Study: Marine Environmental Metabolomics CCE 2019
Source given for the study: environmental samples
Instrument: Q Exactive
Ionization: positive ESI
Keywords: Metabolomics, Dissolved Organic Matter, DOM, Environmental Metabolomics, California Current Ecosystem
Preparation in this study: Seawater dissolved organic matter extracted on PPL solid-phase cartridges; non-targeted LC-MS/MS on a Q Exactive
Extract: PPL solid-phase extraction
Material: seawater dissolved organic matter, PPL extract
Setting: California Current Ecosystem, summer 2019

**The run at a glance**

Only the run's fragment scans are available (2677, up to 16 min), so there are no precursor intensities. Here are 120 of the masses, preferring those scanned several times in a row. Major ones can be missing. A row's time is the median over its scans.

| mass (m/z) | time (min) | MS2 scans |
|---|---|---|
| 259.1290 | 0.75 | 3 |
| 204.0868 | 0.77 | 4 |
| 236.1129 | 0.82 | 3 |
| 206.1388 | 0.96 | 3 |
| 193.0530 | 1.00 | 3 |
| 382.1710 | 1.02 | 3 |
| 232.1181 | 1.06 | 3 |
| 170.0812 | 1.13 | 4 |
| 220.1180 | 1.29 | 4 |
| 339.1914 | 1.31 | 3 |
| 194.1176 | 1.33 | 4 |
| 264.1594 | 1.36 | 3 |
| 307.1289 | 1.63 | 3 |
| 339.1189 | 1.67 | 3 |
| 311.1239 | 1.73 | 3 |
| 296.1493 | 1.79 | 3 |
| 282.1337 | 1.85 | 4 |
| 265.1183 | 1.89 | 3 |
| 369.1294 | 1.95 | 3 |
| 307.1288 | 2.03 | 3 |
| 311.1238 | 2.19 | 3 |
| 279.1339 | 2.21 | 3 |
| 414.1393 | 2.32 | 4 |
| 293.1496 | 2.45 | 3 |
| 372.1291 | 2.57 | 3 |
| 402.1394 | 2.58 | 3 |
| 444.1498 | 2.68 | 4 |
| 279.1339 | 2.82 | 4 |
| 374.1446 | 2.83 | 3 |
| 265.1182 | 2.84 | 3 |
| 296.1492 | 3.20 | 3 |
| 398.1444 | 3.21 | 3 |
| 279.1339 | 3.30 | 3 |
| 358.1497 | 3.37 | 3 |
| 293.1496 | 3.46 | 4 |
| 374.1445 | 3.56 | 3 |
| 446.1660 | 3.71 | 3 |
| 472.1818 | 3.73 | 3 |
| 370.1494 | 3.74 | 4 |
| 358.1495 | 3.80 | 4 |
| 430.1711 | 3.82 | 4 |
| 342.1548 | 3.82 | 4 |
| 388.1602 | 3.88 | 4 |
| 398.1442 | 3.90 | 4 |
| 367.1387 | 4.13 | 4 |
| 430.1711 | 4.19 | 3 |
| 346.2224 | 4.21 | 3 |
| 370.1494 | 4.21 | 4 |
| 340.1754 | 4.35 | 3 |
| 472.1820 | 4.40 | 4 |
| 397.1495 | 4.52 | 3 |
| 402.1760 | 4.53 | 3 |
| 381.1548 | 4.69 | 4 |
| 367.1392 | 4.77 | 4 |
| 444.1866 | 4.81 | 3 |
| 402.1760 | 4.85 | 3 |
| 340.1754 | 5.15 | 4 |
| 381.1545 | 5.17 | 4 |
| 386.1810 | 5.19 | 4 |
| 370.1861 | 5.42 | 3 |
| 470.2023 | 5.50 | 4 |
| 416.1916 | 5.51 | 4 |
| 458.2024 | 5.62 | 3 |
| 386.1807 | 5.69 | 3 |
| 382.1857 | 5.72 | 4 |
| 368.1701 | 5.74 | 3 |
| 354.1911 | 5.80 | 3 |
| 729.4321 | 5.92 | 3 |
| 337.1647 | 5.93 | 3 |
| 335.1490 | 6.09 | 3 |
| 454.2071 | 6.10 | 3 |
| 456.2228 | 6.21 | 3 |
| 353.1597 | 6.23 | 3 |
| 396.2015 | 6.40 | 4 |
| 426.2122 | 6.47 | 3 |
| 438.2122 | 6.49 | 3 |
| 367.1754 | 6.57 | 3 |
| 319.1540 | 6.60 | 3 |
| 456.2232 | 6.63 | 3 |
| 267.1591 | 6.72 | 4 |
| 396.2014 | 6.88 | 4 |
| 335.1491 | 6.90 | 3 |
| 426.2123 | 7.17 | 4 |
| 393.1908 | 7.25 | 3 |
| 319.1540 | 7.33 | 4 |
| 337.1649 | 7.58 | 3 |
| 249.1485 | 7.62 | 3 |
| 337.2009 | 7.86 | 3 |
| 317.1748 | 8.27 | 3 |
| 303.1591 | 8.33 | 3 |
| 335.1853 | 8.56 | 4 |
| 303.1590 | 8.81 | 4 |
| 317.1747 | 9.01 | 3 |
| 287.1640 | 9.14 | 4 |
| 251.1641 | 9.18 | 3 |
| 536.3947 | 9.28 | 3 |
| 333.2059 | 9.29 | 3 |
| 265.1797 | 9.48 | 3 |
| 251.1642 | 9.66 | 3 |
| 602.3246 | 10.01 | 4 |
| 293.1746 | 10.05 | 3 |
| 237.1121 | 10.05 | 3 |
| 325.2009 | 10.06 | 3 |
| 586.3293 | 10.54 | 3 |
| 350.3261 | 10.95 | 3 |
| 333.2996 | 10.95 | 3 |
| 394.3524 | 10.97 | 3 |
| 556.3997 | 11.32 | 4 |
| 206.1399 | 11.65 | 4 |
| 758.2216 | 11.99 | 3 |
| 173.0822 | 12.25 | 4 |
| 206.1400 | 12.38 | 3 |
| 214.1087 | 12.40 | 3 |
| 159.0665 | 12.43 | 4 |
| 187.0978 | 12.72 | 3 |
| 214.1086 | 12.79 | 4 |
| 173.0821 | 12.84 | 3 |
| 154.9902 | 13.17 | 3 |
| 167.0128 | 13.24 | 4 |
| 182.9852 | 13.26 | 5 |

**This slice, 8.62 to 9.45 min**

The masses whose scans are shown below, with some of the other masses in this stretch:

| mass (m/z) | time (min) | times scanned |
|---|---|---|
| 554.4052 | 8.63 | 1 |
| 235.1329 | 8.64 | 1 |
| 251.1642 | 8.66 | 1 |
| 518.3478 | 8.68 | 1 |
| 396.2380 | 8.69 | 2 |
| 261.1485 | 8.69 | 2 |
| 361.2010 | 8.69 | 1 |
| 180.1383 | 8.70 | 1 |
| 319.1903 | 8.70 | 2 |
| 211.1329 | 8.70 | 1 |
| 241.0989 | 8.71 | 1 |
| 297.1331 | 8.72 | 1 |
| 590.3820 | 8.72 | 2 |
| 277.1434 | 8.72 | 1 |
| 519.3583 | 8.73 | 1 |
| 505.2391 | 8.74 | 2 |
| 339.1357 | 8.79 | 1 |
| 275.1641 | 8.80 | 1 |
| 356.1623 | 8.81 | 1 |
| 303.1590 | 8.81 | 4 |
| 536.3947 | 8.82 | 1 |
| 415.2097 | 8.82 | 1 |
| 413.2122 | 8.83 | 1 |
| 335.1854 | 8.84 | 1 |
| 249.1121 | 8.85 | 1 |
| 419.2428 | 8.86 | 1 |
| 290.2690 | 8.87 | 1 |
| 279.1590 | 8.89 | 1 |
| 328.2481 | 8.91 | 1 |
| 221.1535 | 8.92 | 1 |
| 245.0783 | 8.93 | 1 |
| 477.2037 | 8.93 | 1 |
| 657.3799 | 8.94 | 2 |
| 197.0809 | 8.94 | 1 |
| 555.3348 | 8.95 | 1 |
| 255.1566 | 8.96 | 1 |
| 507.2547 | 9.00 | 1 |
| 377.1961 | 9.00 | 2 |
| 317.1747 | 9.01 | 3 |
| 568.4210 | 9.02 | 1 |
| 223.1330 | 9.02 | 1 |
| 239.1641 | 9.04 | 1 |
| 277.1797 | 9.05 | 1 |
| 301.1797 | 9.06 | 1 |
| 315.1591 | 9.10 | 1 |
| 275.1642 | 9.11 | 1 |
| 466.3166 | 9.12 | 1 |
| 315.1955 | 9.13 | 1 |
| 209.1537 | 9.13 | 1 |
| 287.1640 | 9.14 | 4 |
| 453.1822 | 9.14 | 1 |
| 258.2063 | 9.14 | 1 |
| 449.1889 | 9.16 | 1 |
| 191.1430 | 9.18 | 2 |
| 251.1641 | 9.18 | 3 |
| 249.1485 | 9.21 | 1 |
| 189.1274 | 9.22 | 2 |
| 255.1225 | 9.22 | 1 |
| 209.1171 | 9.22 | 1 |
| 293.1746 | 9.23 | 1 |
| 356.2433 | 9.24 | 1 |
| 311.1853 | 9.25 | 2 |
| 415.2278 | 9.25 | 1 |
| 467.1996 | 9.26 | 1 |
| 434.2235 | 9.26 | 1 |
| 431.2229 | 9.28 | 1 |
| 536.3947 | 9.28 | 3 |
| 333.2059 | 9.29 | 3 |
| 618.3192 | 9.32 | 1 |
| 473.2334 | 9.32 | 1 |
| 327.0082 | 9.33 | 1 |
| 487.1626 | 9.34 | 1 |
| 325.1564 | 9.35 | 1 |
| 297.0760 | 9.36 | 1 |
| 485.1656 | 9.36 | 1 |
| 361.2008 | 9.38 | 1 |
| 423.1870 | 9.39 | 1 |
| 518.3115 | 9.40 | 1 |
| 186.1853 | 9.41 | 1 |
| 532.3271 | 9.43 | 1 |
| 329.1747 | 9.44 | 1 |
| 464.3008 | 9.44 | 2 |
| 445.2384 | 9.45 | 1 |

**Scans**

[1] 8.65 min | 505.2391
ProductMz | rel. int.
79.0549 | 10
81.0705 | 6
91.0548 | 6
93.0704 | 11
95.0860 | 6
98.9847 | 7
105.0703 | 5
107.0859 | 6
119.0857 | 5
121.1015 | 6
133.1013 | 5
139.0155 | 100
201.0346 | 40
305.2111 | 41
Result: Ion formula probably C25H38NaO9+. Another ion of the same compound would help confirm this.
Fragment ions:
  305.2111: C19H29O3+
  121.1015: C9H13+
  119.0857: C9H11+
  107.0859: C8H11+
  105.0703: C8H9+
  95.0860: C7H11+
  93.0704: C7H9+
  91.0548: C7H7+
  81.0705: C6H9+
  79.0549: C6H7+

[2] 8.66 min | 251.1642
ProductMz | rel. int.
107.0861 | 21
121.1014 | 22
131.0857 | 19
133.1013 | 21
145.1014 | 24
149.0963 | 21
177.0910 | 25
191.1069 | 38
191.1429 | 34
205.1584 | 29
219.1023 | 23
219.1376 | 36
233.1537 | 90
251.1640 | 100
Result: Likely formula C15H22O3 ([M+H]+, ion C15H23O3+).
Fragment ions:
  251.1640: precursor
  233.1537: C15H21O2+
  219.1376: C14H19O2+
  205.1584: C14H21O+
  191.1429: C13H19O+
  191.1069: C12H15O2+
  177.0910: C11H13O2+
  149.0963: C10H13O+
  131.0857: C10H11+
  121.1014: C9H13+
  107.0861: C8H11+

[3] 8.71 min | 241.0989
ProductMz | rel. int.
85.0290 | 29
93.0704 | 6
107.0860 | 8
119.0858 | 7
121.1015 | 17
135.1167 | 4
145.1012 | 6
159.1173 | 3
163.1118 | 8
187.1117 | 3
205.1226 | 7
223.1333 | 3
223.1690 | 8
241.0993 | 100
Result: Neutral losses: HCl to 205.1226. Fragments with one fitting formula: 163.1118 C11H15O+, 159.1173 C12H15+, 135.1167 C10H15+, 121.1015 C9H13+, 119.0858 C9H11+, 107.0860 C8H11+, 93.0704 C7H9+, 85.0290 C4H5O2+. Ranked ion formulas (unconfirmed): C13H18ClO2+, score 0.39; C12H18O3P+, score 0.32.

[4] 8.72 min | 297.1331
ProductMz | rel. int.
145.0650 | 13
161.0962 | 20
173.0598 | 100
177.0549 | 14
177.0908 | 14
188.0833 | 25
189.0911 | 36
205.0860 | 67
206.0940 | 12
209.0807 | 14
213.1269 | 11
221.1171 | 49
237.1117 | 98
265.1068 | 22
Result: Likely formula C15H20O6 ([M+H]+, ion C15H21O6+).
Fragment ions:
  265.1068: C14H17O5+
  237.1117: C13H17O4+
  221.1171: C13H17O3+
  209.0807: C11H13O4+
  206.0940: C12H14O3+•
  205.0860: C12H13O3+
  189.0911: C12H13O2+
  188.0833: C12H12O2+•
  177.0908: C11H13O2+
  177.0549: C10H9O3+
  161.0962: C11H13O+
  145.0650: C10H9O+

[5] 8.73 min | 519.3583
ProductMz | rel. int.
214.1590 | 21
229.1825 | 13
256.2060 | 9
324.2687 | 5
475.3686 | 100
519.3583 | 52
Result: Likely formula C33H46N2O3 ([M+H]+, ion C33H47N2O3+).
Fragment ions:
  519.3583: precursor
  475.3686: C32H47N2O+
  324.2687: C23H34N+
  256.2060: C18H26N+
  229.1825: C16H23N+•
  214.1590: C15H20N+

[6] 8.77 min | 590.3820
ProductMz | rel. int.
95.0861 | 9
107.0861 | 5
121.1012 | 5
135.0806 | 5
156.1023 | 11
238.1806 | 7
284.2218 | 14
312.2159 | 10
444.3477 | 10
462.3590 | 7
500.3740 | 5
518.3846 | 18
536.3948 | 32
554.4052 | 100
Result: Fragments with one fitting formula: 156.1023 C8H14NO2+, 121.1012 C9H13+, 107.0861 C8H11+, 95.0861 C7H11+.

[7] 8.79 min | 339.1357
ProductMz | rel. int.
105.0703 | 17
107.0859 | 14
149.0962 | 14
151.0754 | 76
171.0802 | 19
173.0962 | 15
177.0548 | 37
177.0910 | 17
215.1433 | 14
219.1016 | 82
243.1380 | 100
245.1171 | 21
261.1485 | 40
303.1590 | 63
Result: Ion formula probably C18H24ClO4+. Another ion of the same compound would help confirm this.
Fragment ions:
  303.1590: C18H23O4+
  261.1485: C16H21O3+
  245.1171: C15H17O3+
  243.1380: C16H19O2+
  219.1016: C13H15O3+
  215.1433: C15H19O+
  177.0910: C11H13O2+
  177.0548: C10H9O3+
  173.0962: C12H13O+
  171.0802: C12H11O+
  151.0754: C9H11O2+
  149.0962: C10H13O+
  107.0859: C8H11+
  105.0703: C8H9+

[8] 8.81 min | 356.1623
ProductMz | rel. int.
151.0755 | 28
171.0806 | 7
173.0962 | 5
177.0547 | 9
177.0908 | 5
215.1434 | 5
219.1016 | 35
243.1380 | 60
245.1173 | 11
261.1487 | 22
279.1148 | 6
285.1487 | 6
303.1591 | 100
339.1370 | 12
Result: Ion formula probably C18H27ClNO4+.
Fragment ions:
  339.1370: C18H24ClO4+
  279.1148: C16H20ClO2+
  261.1487: C16H21O3+
  245.1173: C15H17O3+
  243.1380: C16H19O2+
  219.1016: C13H15O3+
  215.1434: C15H19O+
  177.0908: C11H13O2+
  177.0547: C10H9O3+
  173.0962: C12H13O+
  171.0806: C12H11O+
  151.0755: C9H11O2+

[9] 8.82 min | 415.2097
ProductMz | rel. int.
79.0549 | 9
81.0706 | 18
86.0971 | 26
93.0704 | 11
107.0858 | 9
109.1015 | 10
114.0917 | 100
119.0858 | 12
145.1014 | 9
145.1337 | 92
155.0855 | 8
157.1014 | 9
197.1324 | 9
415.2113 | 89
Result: Fragments with one fitting formula: 155.0855 C12H11+, 145.1337 C7H17N2O+, 119.0858 C9H11+, 114.0917 C6H12NO+, 109.1015 C8H13+, 107.0858 C8H11+, 93.0704 C7H9+, 86.0971 C5H12N+. Possible markers: 86.0971 (leucine or isoleucine immonium).

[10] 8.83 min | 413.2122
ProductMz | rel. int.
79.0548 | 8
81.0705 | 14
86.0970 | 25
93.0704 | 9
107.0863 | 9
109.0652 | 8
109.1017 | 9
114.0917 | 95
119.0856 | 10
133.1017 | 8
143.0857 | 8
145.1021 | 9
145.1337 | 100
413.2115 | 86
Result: Fragments with one fitting formula: 145.1337 C7H17N2O+, 143.0857 C11H11+, 119.0856 C9H11+, 114.0917 C6H12NO+, 109.1017 C8H13+, 109.0652 C7H9O+, 93.0704 C7H9+, 86.0970 C5H12N+, 81.0705 C6H9+, 79.0548 C6H7+. Possible markers: 86.0970 (leucine or isoleucine immonium).

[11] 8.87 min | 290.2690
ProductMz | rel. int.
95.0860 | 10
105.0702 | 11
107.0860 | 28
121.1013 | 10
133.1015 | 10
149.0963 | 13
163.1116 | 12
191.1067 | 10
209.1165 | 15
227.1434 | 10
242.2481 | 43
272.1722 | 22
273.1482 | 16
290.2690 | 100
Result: The ion is C16H36NO3+. A better scan would help confirm this.

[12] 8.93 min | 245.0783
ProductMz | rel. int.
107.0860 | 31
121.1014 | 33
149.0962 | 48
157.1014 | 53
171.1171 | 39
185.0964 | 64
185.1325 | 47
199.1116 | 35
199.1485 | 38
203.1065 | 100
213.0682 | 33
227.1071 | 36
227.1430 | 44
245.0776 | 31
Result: Ion formula probably C12H14NaO4+.

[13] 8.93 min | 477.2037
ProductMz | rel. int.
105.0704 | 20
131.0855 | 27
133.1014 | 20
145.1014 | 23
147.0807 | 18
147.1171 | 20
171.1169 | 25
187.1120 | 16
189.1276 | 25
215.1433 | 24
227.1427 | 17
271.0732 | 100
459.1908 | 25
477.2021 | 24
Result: Fragments with one fitting formula: 171.1169 C13H15+, 147.1171 C11H15+, 131.0855 C10H11+, 105.0704 C8H9+. Ranked ion formulas (unconfirmed): C30H30NaO4+, score 0.12.

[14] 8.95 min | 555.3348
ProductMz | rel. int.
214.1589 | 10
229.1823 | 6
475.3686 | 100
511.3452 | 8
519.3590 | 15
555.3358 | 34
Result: Neutral losses: HCl to 519.3590, HPO3 to 475.3686. Ranked ion formulas (unconfirmed): C33H48ClN2O3+, score 0.09.

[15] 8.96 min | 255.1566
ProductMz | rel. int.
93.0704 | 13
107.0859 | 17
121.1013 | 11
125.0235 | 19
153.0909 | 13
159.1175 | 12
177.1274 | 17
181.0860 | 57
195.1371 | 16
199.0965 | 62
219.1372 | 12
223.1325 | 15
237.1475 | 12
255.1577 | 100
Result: The ion is C12H24NaO4+. Another ion of the same compound would help confirm this.

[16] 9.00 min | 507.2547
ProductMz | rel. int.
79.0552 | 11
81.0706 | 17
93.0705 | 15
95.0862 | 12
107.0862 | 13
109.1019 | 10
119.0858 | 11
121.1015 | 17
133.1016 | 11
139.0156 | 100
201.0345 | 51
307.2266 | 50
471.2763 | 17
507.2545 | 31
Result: Fragments with one fitting formula: 121.1015 C9H13+, 119.0858 C9H11+, 95.0862 C7H11+, 93.0705 C7H9+.

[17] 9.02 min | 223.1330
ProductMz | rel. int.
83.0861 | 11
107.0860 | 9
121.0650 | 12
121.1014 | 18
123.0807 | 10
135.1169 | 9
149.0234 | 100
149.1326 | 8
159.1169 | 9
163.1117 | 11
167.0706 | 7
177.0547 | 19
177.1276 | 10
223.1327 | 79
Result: Likely formula C13H18O3 ([M+H]+, ion C13H19O3+).

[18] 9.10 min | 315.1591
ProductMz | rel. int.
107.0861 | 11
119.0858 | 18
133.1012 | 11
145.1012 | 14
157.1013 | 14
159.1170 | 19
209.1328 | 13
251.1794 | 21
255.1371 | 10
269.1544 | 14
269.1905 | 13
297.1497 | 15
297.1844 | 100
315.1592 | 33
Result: The ion is C19H23O4+.

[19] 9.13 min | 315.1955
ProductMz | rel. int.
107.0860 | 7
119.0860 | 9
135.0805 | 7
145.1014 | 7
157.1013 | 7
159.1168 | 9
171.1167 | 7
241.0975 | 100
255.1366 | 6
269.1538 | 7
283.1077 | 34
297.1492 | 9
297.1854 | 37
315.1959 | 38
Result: The ion is C20H27O3+. Some main peaks are unassigned, so the spectrum may be mixed.

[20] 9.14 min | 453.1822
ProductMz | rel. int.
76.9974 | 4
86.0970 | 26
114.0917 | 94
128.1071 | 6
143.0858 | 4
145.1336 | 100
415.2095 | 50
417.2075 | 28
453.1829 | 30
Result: Neutral losses: HCl to 417.2075. Fragments with one fitting formula: 145.1336 C7H17N2O+, 128.1071 C7H14NO+, 114.0917 C6H12NO+, 86.0970 C5H12N+. Possible markers: 86.0970 (leucine or isoleucine immonium).

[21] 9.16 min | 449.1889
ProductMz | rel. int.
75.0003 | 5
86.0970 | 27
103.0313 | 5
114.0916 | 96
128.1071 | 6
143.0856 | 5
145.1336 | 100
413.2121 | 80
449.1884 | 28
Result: Neutral losses: HCl to 413.2121. Fragments with one fitting formula: 145.1336 C7H17N2O+, 128.1071 C7H14NO+, 114.0916 C6H12NO+, 86.0970 C5H12N+. Possible markers: 86.0970 (leucine or isoleucine immonium).

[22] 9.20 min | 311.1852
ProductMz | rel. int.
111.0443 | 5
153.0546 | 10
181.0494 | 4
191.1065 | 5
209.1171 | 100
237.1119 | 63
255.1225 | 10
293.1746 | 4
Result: Ion formula probably C17H27O5+.
Fragment ions:
  293.1746: C17H25O4+
  255.1225: C13H19O5+
  237.1119: C13H17O4+
  209.1171: C12H17O3+
  191.1065: C12H15O2+
  181.0494: C9H9O4+
  153.0546: C8H9O3+
  111.0443: C6H7O2+

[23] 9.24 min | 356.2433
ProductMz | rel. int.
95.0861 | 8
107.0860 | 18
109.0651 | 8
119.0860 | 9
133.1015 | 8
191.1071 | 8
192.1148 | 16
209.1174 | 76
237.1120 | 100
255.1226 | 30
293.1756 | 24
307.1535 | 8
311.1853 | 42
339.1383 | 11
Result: Ion formula probably C19H34NO5+.
Fragment ions:
  311.1853: C17H27O5+
  293.1756: C17H25O4+
  255.1226: C13H19O5+
  209.1174: C12H17O3+
  192.1148: C12H16O2+•
  191.1071: C12H15O2+
  119.0860: C9H11+
  109.0651: C7H9O+
  107.0860: C8H11+
  95.0861: C7H11+

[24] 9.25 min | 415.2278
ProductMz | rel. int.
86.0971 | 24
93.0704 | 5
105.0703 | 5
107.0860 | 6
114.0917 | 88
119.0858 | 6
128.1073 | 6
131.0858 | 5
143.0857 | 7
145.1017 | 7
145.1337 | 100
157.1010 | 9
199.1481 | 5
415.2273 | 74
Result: Fragments with one fitting formula: 145.1337 C7H17N2O+, 143.0857 C11H11+, 128.1073 C7H14NO+, 119.0858 C9H11+, 114.0917 C6H12NO+, 107.0860 C8H11+, 105.0703 C8H9+.

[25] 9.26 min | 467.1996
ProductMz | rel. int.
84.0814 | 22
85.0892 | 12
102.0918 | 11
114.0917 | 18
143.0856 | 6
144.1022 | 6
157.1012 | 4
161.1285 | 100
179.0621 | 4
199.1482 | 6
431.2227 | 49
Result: Neutral losses: HCl to 431.2227. Fragments with one fitting formula: 161.1285 C7H17N2O2+, 144.1022 C7H14NO2+, 143.0856 C11H11+, 114.0917 C6H12NO+, 102.0918 C5H12NO+, 84.0814 C5H10N+. Possible markers: 84.0814 (lysine or pipecolate immonium).

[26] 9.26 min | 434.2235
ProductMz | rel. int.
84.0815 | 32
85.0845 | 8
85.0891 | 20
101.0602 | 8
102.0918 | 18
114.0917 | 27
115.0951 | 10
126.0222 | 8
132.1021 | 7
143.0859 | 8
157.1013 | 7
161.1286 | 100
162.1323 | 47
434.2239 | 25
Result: Fragments with one fitting formula: 161.1286 C7H17N2O2+, 143.0859 C11H11+, 132.1021 C6H14NO2+, 114.0917 C6H12NO+, 102.0918 C5H12NO+, 101.0602 C5H9O2+.

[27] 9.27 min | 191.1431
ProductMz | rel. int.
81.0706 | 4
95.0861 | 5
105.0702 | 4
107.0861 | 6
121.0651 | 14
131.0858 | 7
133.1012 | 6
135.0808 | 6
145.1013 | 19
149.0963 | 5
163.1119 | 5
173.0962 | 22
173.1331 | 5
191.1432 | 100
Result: The ion is C13H19O+.
Fragment ions:
  191.1432: precursor
  173.1331: C13H17+
  163.1119: C11H15O+
  149.0963: C10H13O+
  135.0808: C9H11O+
  131.0858: C10H11+
  121.0651: C8H9O+
  107.0861: C8H11+
  105.0702: C8H9+
  95.0861: C7H11+
  81.0706: C6H9+

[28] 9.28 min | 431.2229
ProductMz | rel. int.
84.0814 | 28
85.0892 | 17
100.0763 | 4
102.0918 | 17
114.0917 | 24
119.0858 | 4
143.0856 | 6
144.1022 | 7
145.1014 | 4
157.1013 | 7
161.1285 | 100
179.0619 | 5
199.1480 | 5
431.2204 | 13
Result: Fragments with one fitting formula: 161.1285 C7H17N2O2+, 144.1022 C7H14NO2+, 143.0856 C11H11+, 114.0917 C6H12NO+, 102.0918 C5H12NO+, 84.0814 C5H10N+. Possible markers: 84.0814 (lysine or pipecolate immonium).

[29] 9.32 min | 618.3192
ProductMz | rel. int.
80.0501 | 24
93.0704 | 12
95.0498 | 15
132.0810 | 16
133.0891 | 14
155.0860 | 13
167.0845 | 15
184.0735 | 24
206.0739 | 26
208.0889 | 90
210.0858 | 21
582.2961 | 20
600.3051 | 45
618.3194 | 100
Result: Fragments with one fitting formula: 155.0860 C12H11+, 132.0810 C9H10N+, 93.0704 C7H9+.

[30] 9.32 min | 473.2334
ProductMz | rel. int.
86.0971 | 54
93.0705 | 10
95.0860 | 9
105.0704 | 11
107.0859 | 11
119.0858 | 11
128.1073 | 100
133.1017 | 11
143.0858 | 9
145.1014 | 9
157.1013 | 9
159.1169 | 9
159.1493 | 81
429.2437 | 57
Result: Neutral losses: CO2 to 429.2437. Fragments with one fitting formula: 159.1493 C8H19N2O+, 159.1169 C12H15+, 143.0858 C11H11+, 128.1073 C7H14NO+, 119.0858 C9H11+, 107.0859 C8H11+, 105.0704 C8H9+, 95.0860 C7H11+, 93.0705 C7H9+.

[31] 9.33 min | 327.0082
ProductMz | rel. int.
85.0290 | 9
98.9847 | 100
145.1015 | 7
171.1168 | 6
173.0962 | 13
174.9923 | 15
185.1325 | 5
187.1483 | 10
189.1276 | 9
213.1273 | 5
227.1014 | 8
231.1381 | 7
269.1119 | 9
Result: The ion is C9H19Cl3O4P+. A better scan would help confirm this.

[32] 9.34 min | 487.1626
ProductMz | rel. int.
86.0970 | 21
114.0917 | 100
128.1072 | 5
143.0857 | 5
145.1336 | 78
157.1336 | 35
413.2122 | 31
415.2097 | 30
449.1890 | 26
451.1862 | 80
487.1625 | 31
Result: Neutral losses: HCl to 451.1862. Fragments with one fitting formula: 157.1336 C8H17N2O+, 145.1336 C7H17N2O+, 128.1072 C7H14NO+, 114.0917 C6H12NO+, 86.0970 C5H12N+. Possible markers: 86.0970 (leucine or isoleucine immonium). Ranked ion formulas (unconfirmed): C25H28ClN2O6+, score 0.14.

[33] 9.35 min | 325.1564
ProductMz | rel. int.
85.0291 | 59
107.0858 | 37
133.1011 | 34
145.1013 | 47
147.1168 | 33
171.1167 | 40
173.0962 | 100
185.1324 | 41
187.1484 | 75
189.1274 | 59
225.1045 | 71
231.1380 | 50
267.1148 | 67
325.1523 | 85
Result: Fragments with one fitting formula: 171.1167 C13H15+, 147.1168 C11H15+, 107.0858 C8H11+. Ranked ion formulas (unconfirmed): C18H26ClO3+, score 0.15.

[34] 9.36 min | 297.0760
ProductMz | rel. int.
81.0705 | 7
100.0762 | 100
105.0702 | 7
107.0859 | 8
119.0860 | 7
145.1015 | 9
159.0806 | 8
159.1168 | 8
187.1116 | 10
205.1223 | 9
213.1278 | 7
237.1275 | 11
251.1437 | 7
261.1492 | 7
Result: Fragments with one fitting formula: 100.0762 C5H10NO+, 81.0705 C6H9+.

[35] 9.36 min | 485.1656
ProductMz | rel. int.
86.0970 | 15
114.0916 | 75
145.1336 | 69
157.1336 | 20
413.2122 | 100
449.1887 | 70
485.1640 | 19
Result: Fragments with one fitting formula: 157.1336 C8H17N2O+, 145.1336 C7H17N2O+, 114.0916 C6H12NO+, 86.0970 C5H12N+.

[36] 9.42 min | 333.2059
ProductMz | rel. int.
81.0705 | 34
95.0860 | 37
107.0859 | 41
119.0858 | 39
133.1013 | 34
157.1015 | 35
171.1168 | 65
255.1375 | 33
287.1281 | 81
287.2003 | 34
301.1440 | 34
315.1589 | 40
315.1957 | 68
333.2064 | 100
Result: The ion is C20H29O4+.
Fragment ions:
  333.2064: precursor
  315.1957: C20H27O3+
  287.2003: C19H27O2+
  255.1375: C17H19O2+
  171.1168: C13H15+
  119.0858: C9H11+
  107.0859: C8H11+
  95.0860: C7H11+
  81.0705: C6H9+

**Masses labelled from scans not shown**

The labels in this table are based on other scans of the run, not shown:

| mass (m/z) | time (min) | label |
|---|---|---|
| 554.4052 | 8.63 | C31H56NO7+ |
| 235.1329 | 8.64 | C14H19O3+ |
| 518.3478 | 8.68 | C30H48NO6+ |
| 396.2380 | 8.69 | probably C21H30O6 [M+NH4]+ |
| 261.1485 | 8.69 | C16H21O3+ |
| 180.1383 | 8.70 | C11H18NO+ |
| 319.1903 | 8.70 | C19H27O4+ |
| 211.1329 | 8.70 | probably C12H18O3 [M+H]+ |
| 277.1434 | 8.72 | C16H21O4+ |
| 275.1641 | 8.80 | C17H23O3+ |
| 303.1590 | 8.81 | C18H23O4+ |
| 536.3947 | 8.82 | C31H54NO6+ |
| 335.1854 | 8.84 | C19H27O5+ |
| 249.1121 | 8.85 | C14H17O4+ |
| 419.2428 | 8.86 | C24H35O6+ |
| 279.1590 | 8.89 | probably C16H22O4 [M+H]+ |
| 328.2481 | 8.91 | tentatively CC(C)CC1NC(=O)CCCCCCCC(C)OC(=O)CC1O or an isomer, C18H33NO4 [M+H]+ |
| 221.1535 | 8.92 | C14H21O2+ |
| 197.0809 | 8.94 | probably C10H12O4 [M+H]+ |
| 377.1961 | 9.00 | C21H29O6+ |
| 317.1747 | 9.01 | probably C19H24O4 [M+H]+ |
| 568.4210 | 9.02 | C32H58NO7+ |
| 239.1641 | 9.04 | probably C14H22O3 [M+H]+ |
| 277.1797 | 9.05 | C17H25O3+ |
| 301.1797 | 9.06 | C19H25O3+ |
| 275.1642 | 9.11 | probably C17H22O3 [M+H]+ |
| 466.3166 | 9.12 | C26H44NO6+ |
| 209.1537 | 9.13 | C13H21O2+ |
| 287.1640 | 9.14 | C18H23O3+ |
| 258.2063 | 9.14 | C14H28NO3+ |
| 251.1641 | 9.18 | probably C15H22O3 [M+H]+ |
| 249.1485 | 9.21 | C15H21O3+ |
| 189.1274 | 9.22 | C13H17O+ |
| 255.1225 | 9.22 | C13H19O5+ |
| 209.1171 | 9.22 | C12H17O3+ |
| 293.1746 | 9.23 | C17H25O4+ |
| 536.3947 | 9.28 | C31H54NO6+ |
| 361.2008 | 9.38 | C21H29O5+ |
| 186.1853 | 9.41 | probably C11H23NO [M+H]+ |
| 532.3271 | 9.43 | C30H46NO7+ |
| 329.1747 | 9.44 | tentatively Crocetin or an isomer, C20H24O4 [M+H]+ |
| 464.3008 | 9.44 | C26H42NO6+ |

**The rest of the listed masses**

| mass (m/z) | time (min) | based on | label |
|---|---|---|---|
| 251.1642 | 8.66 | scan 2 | probably C15H22O3 [M+H]+ |
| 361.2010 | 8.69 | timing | probably [M+H-H2O]+ of the molecule that gives 396.2380 (C21H30O6) |
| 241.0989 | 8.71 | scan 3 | unknown |
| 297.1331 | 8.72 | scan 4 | probably C15H20O6 [M+H]+ |
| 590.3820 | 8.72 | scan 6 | unknown |
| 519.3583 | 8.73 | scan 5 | probably C33H46N2O3 [M+H]+ |
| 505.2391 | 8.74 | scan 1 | tentatively C25H38NaO9+ |
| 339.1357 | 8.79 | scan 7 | tentatively C18H24ClO4+ |
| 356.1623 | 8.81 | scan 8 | tentatively C18H27ClNO4+ |
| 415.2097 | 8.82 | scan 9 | unknown |
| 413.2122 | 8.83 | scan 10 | unknown |
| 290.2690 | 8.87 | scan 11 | probably C16H36NO3+ |
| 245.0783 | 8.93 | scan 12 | tentatively C12H14NaO4+ |
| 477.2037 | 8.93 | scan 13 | unknown |
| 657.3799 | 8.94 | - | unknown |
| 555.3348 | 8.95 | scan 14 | unknown |
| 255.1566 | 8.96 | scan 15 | probably C12H24NaO4+ |
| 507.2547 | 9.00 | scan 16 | unknown |
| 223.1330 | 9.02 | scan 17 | probably C13H18O3 [M+H]+ |
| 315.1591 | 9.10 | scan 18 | probably C19H23O4+ |
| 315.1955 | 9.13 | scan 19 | probably C20H27O3+ (the spectrum may be mixed) |
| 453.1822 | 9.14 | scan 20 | unknown |
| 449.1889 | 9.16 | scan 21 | unknown |
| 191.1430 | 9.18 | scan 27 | C13H19O+ |
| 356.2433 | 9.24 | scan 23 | tentatively C19H34NO5+ |
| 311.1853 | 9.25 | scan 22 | tentatively C17H27O5+ |
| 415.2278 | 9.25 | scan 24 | unknown |
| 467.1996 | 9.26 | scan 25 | unknown |
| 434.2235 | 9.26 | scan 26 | unknown |
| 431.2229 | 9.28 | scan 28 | unknown |
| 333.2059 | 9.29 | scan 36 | C20H29O4+ |
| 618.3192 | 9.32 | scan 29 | unknown |
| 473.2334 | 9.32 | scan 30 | unknown |
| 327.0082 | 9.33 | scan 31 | probably C9H19Cl3O4P+ |
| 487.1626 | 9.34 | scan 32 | unknown |
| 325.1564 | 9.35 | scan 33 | unknown |
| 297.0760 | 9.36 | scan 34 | unknown |
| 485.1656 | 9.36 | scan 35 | unknown |
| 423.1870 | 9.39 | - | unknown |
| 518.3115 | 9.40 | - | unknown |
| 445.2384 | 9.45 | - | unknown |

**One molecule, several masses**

- At 8.69 min, 2 masses probably come from one molecule, C21H30O6: 396.2380 [M+NH4]+ and 361.2010 [M+H-H2O]+.